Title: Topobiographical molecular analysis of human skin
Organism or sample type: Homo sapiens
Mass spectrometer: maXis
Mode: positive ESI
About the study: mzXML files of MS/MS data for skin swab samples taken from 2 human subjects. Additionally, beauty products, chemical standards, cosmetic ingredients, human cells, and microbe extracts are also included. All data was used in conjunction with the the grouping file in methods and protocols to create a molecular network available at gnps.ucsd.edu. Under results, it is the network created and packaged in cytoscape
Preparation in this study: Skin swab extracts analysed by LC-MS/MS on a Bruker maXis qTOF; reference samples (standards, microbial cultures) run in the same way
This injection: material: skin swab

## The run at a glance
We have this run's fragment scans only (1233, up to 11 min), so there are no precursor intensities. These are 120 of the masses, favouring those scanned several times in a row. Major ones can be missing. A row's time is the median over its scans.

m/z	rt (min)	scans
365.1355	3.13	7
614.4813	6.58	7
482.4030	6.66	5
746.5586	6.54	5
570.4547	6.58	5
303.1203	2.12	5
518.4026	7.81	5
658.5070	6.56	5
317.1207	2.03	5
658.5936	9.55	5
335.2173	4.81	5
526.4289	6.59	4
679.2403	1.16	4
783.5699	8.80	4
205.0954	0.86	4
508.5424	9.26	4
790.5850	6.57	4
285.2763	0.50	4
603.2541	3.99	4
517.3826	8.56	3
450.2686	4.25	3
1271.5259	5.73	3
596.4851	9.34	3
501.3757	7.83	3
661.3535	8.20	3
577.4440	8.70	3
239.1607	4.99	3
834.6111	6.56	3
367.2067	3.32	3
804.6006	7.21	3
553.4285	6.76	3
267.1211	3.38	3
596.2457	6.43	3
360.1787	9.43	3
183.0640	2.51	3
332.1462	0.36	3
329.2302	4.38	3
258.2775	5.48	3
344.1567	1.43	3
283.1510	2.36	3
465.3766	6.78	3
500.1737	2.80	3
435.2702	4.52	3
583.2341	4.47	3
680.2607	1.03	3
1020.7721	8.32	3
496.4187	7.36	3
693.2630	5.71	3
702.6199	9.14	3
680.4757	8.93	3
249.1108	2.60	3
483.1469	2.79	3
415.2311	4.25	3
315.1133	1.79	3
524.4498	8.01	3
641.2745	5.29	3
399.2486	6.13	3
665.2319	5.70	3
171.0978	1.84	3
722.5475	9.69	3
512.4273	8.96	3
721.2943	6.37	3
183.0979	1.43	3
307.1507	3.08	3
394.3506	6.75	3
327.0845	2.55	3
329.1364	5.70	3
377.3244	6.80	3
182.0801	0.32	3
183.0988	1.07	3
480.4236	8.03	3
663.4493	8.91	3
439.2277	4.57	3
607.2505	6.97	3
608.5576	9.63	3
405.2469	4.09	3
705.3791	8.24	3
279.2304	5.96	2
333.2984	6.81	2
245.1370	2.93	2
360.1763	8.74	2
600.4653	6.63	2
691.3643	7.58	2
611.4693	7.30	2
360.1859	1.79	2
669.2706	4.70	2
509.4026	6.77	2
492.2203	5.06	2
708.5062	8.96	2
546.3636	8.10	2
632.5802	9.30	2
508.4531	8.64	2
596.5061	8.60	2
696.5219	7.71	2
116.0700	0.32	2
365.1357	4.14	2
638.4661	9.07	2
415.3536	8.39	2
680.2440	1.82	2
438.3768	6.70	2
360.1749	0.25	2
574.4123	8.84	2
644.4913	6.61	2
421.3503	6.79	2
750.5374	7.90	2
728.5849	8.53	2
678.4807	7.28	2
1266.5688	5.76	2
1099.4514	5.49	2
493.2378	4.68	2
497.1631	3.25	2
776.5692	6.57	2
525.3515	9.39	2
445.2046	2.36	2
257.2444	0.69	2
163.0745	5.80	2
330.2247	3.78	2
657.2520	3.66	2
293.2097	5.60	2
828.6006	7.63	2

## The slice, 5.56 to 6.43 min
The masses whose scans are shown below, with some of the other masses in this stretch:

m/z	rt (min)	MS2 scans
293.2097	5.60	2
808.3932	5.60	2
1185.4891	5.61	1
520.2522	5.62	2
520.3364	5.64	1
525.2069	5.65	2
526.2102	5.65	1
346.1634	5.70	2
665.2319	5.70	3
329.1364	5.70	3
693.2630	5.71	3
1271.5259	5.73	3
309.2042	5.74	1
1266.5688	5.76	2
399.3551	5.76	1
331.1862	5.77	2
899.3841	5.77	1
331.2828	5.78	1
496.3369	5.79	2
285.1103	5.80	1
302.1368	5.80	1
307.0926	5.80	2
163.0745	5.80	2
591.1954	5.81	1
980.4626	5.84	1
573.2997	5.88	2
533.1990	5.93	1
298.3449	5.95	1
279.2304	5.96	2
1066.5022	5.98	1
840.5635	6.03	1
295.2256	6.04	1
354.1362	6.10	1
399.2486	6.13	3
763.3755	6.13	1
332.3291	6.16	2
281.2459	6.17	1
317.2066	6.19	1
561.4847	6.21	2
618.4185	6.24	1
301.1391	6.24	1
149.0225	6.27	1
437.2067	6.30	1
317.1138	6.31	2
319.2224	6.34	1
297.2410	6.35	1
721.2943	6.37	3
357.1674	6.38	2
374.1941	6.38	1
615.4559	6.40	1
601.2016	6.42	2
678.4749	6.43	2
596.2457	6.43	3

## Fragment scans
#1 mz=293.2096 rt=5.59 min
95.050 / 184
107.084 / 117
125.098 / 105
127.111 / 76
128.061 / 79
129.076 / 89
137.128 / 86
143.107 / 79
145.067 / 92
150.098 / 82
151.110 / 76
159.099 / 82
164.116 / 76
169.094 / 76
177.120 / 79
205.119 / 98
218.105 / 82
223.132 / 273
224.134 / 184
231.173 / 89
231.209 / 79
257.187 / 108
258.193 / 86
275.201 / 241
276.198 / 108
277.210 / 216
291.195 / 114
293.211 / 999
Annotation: Best ion formula, uncertain: C18H29O3+. This scan alone may not settle the call.

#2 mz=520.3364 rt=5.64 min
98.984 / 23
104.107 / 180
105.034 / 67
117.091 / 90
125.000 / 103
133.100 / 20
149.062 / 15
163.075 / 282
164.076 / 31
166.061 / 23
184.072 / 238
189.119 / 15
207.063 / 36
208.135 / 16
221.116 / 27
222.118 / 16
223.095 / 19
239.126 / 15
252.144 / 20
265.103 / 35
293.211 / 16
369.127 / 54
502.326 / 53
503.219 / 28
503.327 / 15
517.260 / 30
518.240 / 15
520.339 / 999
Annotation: Tentatively the lipid LPC 18:2 (C26H50NO7P, [M+H]+). Confidence 0.58.
Annotated peaks: 98.984 H4O4P+ | 104.107 C5H14NO+ | 105.034 C7H5O+ | 117.091 C6H13O2+ | 125.000 C2H6O4P+ | 133.100 C10H13+ | 163.075 C10H11O2+ | 166.061 C5H13NO3P+ | 184.072 C5H15NO4P+ | 207.063 C11H11O4+ | 221.116 C13H17O3+ | 223.095 C12H15O4+ | 239.126 C13H19O4+ | 293.211 C18H29O3+ | 502.326 C26H49NO6P+ (H2O lost) | 520.339 C26H51NO7P+ precursor

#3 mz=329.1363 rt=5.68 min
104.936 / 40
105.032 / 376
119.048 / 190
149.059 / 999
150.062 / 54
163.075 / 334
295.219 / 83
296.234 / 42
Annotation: Best ion formula, uncertain: C19H21O5+. This scan alone may not settle the call. Confidence 0.82.
Annotated peaks: 105.032 C7H5O+ | 119.048 C8H7O+ | 149.059 C9H9O2+ | 163.075 C10H11O2+

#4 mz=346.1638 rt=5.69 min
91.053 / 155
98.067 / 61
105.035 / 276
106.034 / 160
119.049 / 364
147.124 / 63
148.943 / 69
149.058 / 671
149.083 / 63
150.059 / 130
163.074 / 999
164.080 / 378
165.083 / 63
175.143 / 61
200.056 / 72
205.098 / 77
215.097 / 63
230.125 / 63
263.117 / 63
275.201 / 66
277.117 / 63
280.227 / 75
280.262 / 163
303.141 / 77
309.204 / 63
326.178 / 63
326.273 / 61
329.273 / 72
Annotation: Best ion formula, uncertain: C19H24NO5+. This scan alone may not settle the call. Confidence 0.71.
Annotated peaks: 91.053 C7H7+ | 119.049 C8H7O+ | 149.058 C9H9O2+ | 163.074 C10H11O2+ | 200.056 C8H10NO5+ | 205.098 C16H13+

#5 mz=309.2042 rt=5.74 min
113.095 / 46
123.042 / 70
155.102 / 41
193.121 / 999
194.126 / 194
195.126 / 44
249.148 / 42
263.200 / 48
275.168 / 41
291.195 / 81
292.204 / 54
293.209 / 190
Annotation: Tentatively the lipid FA 18:4;O2 (C18H28O4, [M+H]+). Confidence 0.53.
Annotated peaks: 113.095 C7H13O+ | 123.042 C7H7O2+ | 193.121 C12H17O2+ | 249.148 C15H21O3+ (C3H8O lost) | 263.200 C17H27O2+ (CH2O2 lost) | 291.195 C18H27O3+ (H2O lost)

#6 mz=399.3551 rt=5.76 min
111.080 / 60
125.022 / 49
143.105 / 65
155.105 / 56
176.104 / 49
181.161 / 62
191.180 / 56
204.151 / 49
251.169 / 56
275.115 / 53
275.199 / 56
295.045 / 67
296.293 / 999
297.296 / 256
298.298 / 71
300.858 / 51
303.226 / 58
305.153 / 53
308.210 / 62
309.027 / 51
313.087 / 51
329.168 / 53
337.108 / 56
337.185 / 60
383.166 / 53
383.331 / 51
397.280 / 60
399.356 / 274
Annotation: Best ion formula, uncertain: C23H47N2O3+. Confidence 0.55.
Structure candidates for C23H46N2O3 [M+H]+, most likely first: pendecamaine, CCCCCCCCCCCCCCCC(=O)NCCC[N+](C)(C)CC(=O)[O-] (0.49) | other (0.51)
Annotated peaks: 111.080 C7H11O+ | 125.022 C6H5O3+ | 143.105 C8H15O2+ | 155.105 C9H15O2+ | 176.104 C11H14NO+ | 191.180 C14H23+ | 296.293 C19H38NO+ | 399.356 C23H47N2O3+ precursor

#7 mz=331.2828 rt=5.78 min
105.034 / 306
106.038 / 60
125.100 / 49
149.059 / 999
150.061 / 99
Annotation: Ion formula C19H39O4+; adduct and structure open. This scan alone may not settle the call.

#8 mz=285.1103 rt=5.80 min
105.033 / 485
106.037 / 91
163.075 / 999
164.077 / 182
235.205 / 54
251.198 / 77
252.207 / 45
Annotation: [M+H]+ of C17H16O4; best candidate, uncertain: CC(COC(=O)c1ccccc1)OC(=O)c1ccccc1. Confidence 0.66. Likely class: Benzene and substituted derivatives.
Structure candidates for C17H16O4 [M+H]+, most likely first: CC(COC(=O)c1ccccc1)OC(=O)c1ccccc1 (0.66) | 3-benzoyloxypropyl benzoate, O=C(OCCCOC(=O)c1ccccc1)c1ccccc1 (0.14) | other (0.20)
Annotated peaks: 105.033 C7H5O+ | 163.075 C10H11O2+

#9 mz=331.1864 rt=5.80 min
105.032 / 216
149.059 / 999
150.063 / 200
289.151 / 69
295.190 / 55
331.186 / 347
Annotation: Appears at about the same time as scan 5, and together they fit one molecule, C18H28O4, as [M+H]+ there and [M+Na]+ here. That would make the ion C18H28NaO4+.
Structure candidates for C18H28O4 [M+Na]+, most likely first: 2-(2-heptoxyethoxy)ethyl benzoate, CCCCCCCOCCOCCOC(=O)c1ccccc1 (0.24) | other (0.76)
Annotated peaks: 105.032 C7H5O+ | 149.059 C9H9O2+ | 295.190 C17H27O4+ (CHNa lost) | 331.186 C18H28NaO4+ precursor

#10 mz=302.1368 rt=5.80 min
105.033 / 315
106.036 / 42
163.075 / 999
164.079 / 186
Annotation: Appears at about the same time as scan 8, and the two masses fit one molecule, C17H16O4, as [M+H]+ there and [M+NH4]+ here. Likely CC(COC(=O)c1ccccc1)OC(=O)c1ccccc1 (C17H16O4, [M+NH4]+). Confidence 0.80. Likely class: Benzene and substituted derivatives.
Structure candidates for C17H16O4 [M+NH4]+, most likely first: CC(COC(=O)c1ccccc1)OC(=O)c1ccccc1 (0.80) | other (0.20)
Annotated peaks: 105.033 C7H5O+ benzoyl | 163.075 C10H11O2+

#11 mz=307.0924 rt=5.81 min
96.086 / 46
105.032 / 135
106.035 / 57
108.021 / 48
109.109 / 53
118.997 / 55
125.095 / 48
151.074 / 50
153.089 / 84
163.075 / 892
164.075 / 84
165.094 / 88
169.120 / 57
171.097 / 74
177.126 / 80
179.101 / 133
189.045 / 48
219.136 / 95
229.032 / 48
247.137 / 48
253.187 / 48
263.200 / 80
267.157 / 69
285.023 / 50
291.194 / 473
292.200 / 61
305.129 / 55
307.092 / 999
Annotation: Elutes with scan 10, and together they fit one molecule, C17H16O4, as [M+NH4]+ there and [M+Na]+ here. So this ion is probably C17H16NaO4+.
Annotated peaks: 151.074 C9H11O2+ | 163.075 C10H11O2+ | 307.092 C17H16NaO4+ precursor

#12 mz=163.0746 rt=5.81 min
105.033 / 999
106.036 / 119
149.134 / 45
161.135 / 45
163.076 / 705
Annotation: C10H11O2+; most likely C10H10O2 as [M+H]+. No structure assigned. Confidence 0.83.
Structure candidates for C10H10O2 [M+H]+, most likely first: Allyl benzoate, C=CCOC(=O)c1ccccc1 (0.35) | Benzoylacetone, CC(=O)CC(=O)c1ccccc1 (0.07) | cyclopropyl benzoate, O=C(OC1CC1)c1ccccc1 (0.06) | other (0.52)
Annotated peaks: 105.033 C7H5O+ (C3H6O lost) | 163.076 C10H11O2+ precursor

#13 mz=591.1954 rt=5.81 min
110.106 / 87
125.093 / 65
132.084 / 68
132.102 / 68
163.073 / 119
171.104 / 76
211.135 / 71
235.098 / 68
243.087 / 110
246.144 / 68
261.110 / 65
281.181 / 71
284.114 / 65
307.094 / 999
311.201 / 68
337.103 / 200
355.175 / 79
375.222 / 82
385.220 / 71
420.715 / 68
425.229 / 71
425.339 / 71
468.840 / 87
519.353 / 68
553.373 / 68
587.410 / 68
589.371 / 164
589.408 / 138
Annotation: Appears at about the same time as scan 10, and together they fit one molecule, C17H16O4, as [M+NH4]+ there and [2M+Na]+ here. The ion is then C34H32NaO8+.
Annotated peaks: 125.093 C6H14NaO+ | 235.098 C13H15O4+ | 243.087 C11H15O6+

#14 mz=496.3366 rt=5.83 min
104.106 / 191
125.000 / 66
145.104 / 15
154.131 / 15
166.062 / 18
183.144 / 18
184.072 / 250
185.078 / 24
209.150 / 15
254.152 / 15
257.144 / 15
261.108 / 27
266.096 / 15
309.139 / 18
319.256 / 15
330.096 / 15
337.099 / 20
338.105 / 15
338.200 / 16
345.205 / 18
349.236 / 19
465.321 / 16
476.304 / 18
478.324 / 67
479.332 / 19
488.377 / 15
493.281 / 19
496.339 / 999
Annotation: Ion formula C24H51NO7P+; adduct and structure open. Confidence 0.98. Likely class: Glycerophospholipids.
Annotated peaks: 104.106 C5H14NO+ | 125.000 C2H6O4P+ | 166.062 C5H13NO3P+ | 184.072 C5H15NO4P+ | 345.205 C14H34O7P+ | 349.236 C21H33O4+ | 478.324 C24H49NO6P+ (H2O lost) | 496.339 C24H51NO7P+ precursor

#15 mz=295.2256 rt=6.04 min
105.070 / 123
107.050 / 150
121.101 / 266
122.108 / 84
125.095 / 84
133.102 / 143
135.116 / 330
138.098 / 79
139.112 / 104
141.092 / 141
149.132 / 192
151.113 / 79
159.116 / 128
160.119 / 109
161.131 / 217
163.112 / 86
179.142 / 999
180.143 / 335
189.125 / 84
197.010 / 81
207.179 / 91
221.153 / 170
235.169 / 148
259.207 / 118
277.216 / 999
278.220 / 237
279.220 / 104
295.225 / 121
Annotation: Ion formula C18H31O3+; adduct and structure open. Confidence 1.00.
Annotated peaks: 105.070 C8H9+ | 107.050 C7H7O+ | 121.101 C9H13+ | 125.095 C8H13O+ | 133.102 C10H13+ | 135.116 C10H15+ | 139.112 C9H15O+ | 149.132 C11H17+ | 159.116 C12H15+ | 161.131 C12H17+ | 163.112 C11H15O+ | 179.142 C12H19O+ | 221.153 C14H21O2+ (C4H10O lost) | 235.169 C15H23O2+ (C3H8O lost) | 259.207 C18H27O+ (2 H2O lost) | 277.216 C18H29O2+ (H2O lost) | 295.225 C18H31O3+ precursor

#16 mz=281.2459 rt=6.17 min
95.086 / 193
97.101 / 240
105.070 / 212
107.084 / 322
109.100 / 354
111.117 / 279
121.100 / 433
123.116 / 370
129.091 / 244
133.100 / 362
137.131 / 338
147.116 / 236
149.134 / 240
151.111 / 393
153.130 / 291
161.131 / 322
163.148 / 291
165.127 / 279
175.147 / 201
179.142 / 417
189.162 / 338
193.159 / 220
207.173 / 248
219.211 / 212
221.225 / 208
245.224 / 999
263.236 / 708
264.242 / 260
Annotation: Ion formula C18H33O2+; adduct and structure open. Confidence 0.96. Likely class: Fatty Acyls.
Annotated peaks: 95.086 C7H11+ | 97.101 C7H13+ | 105.070 C8H9+ | 107.084 C8H11+ | 109.100 C8H13+ | 111.117 C8H15+ | 121.100 C9H13+ | 123.116 C9H15+ | 129.091 C7H13O2+ | 133.100 C10H13+ | 137.131 C10H17+ | 147.116 C11H15+ | 151.111 C10H15O+ | 163.148 C12H19+ | 165.127 C11H17O+ | 179.142 C12H19O+ | 193.159 C13H21O+ (C5H12O lost) | 207.173 C14H23O+ (C4H10O lost) | 219.211 C16H27+ (C2H6O2 lost) | 221.225 C16H29+ (C2H4O2 lost) | 245.224 C18H29+ (2 H2O lost) | 263.236 C18H31O+ (H2O lost)

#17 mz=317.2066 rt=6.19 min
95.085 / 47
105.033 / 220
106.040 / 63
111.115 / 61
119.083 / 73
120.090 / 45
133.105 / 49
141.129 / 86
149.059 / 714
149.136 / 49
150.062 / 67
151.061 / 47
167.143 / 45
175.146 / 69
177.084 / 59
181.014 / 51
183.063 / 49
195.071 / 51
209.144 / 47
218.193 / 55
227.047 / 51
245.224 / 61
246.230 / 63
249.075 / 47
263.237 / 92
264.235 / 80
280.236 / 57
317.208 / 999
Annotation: Ion formula C18H30NaO3+; adduct and structure open. This ion alone may not settle the call. Confidence 0.90.
Annotated peaks: 95.085 C7H11+ | 105.033 C7H5O+ | 111.115 C8H15+ | 149.059 C9H9O2+ | 167.143 C11H19O+ | 317.208 C18H30NaO3+ precursor

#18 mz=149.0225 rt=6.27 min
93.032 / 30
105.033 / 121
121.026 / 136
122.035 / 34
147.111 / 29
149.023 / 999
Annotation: Ion formula C8H5O3+; adduct and structure open. Confidence 1.00.
Annotated peaks: 93.032 C6H5O+ (C2O2 lost) | 105.033 C7H5O+ (CO2 lost) | 121.026 C7H5O2+ (CO lost) | 149.023 C8H5O3+ precursor

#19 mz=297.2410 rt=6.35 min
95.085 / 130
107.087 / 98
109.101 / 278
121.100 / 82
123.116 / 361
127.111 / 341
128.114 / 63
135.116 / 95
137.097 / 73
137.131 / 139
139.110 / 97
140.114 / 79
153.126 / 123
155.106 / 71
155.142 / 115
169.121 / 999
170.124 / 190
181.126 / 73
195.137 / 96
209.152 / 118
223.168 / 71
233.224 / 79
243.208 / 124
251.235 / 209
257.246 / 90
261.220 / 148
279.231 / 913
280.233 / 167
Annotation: Ion formula C18H33O3+; adduct and structure open. Confidence 1.00.
Annotated peaks: 95.085 C7H11+ | 109.101 C8H13+ | 121.100 C9H13+ | 123.116 C9H15+ | 127.111 C8H15O+ | 135.116 C10H15+ | 137.097 C9H13O+ | 137.131 C10H17+ | 139.110 C9H15O+ | 153.126 C10H17O+ | 155.106 C9H15O2+ | 155.142 C10H19O+ | 169.121 C10H17O2+ | 195.137 C12H19O2+ | 209.152 C13H21O2+ (C5H12O lost) | 223.168 C14H23O2+ (C4H10O lost) | 233.224 C17H29+ (CH2O2 + H2O lost) | 243.208 C18H27+ (3 H2O lost) | 251.235 C17H31O+ (CH2O2 lost) | 261.220 C18H29O+ (2 H2O lost) | 279.231 C18H31O2+ (H2O lost)

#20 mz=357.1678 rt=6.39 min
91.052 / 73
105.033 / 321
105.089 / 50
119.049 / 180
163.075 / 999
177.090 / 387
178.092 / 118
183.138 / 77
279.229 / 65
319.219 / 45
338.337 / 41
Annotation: C21H25O5+; most likely C21H24O5 as [M+H]+. No structure assigned. Confidence 0.94. Likely class: Benzene and substituted derivatives.
Annotated peaks: 105.033 C7H5O+ | 105.089 C5H13O2+ | 119.049 C8H7O+ | 163.075 C10H11O2+ | 177.090 C11H13O2+ | 183.138 C11H19O2+

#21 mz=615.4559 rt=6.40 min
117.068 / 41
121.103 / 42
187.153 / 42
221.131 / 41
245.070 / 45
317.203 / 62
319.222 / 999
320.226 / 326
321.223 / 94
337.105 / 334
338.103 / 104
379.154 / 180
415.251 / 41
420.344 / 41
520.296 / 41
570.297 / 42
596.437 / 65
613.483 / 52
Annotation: Best ion formula, uncertain: C36H64NaO6+. This scan alone may not settle the call. Confidence 0.82.

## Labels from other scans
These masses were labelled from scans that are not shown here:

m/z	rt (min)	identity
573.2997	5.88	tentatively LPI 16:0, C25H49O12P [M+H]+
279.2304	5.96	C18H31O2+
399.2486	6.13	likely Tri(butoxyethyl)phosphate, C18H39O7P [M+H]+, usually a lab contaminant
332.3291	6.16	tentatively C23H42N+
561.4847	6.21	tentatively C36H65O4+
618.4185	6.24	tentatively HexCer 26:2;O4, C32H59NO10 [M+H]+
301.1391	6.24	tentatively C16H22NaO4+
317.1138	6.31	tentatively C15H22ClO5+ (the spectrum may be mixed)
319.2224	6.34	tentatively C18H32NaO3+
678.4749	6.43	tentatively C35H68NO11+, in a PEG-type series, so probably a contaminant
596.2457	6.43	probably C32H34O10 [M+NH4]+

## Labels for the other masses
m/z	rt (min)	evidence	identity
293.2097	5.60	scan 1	tentatively C18H29O3+
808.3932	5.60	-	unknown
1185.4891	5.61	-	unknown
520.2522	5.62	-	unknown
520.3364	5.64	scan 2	tentatively LPC 18:2, C26H50NO7P [M+H]+
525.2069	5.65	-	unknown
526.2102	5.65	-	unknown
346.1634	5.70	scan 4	tentatively C19H24NO5+
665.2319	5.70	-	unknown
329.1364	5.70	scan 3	tentatively C19H21O5+
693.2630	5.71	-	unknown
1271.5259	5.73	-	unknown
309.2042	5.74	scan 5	tentatively FA 18:4;O2, C18H28O4 [M+H]+
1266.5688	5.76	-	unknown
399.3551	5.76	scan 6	tentatively C23H47N2O3+
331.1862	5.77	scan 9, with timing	probably [M+Na]+ of the molecule that gives 309.2042 (tentatively FA 18:4;O2)
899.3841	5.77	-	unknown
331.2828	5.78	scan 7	probably C19H39O4+
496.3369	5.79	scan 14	C24H51NO7P+
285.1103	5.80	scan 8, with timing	probably [M+H]+ of the molecule that gives 302.1368 (likely CC(COC(=O)c1ccccc1)OC(=O)c1ccccc1), usually a lab contaminant
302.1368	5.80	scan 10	likely CC(COC(=O)c1ccccc1)OC(=O)c1ccccc1, C17H16O4 [M+NH4]+, usually a lab contaminant
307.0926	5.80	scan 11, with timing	probably [M+Na]+ of the molecule that gives 302.1368 (likely CC(COC(=O)c1ccccc1)OC(=O)c1ccccc1), usually a lab contaminant
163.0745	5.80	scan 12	probably C10H10O2 [M+H]+
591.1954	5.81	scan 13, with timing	probably [2M+Na]+ of the molecule that gives 302.1368 (likely CC(COC(=O)c1ccccc1)OC(=O)c1ccccc1), usually a lab contaminant
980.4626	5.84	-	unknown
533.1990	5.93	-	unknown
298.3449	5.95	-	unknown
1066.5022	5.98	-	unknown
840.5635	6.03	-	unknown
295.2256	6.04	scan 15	C18H31O3+
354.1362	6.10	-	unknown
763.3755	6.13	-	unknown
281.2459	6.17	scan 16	C18H33O2+
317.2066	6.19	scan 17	probably C18H30NaO3+
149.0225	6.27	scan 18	C8H5O3+
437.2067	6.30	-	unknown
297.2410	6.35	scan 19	C18H33O3+
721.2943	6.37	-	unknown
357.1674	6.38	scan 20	probably C21H24O5 [M+H]+
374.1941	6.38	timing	probably [M+NH4]+ of the molecule that gives 357.1674 (C21H24O5)
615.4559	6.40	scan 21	tentatively C36H64NaO6+
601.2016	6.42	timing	probably [M+Na]+ of the molecule that gives 596.2457 (C32H34O10)

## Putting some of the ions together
- At 5.74 min, 2 masses probably come from one molecule, tentatively FA 18:4;O2 (C18H28O4): 309.2042 [M+H]+ and 331.1862 [M+Na]+.
- At 5.80 min, 4 masses probably come from one molecule, likely CC(COC(=O)c1ccccc1)OC(=O)c1ccccc1 (C17H16O4), usually a lab contaminant: 302.1368 [M+NH4]+, 285.1103 [M+H]+, 307.0926 [M+Na]+ and 591.1954 [2M+Na]+.
- At 6.38 min, 2 masses probably come from one molecule, C21H24O5: 357.1674 [M+H]+ and 374.1941 [M+NH4]+.
- At 6.43 min, 2 masses probably come from one molecule, C32H34O10: 596.2457 [M+NH4]+ and 601.2016 [M+Na]+.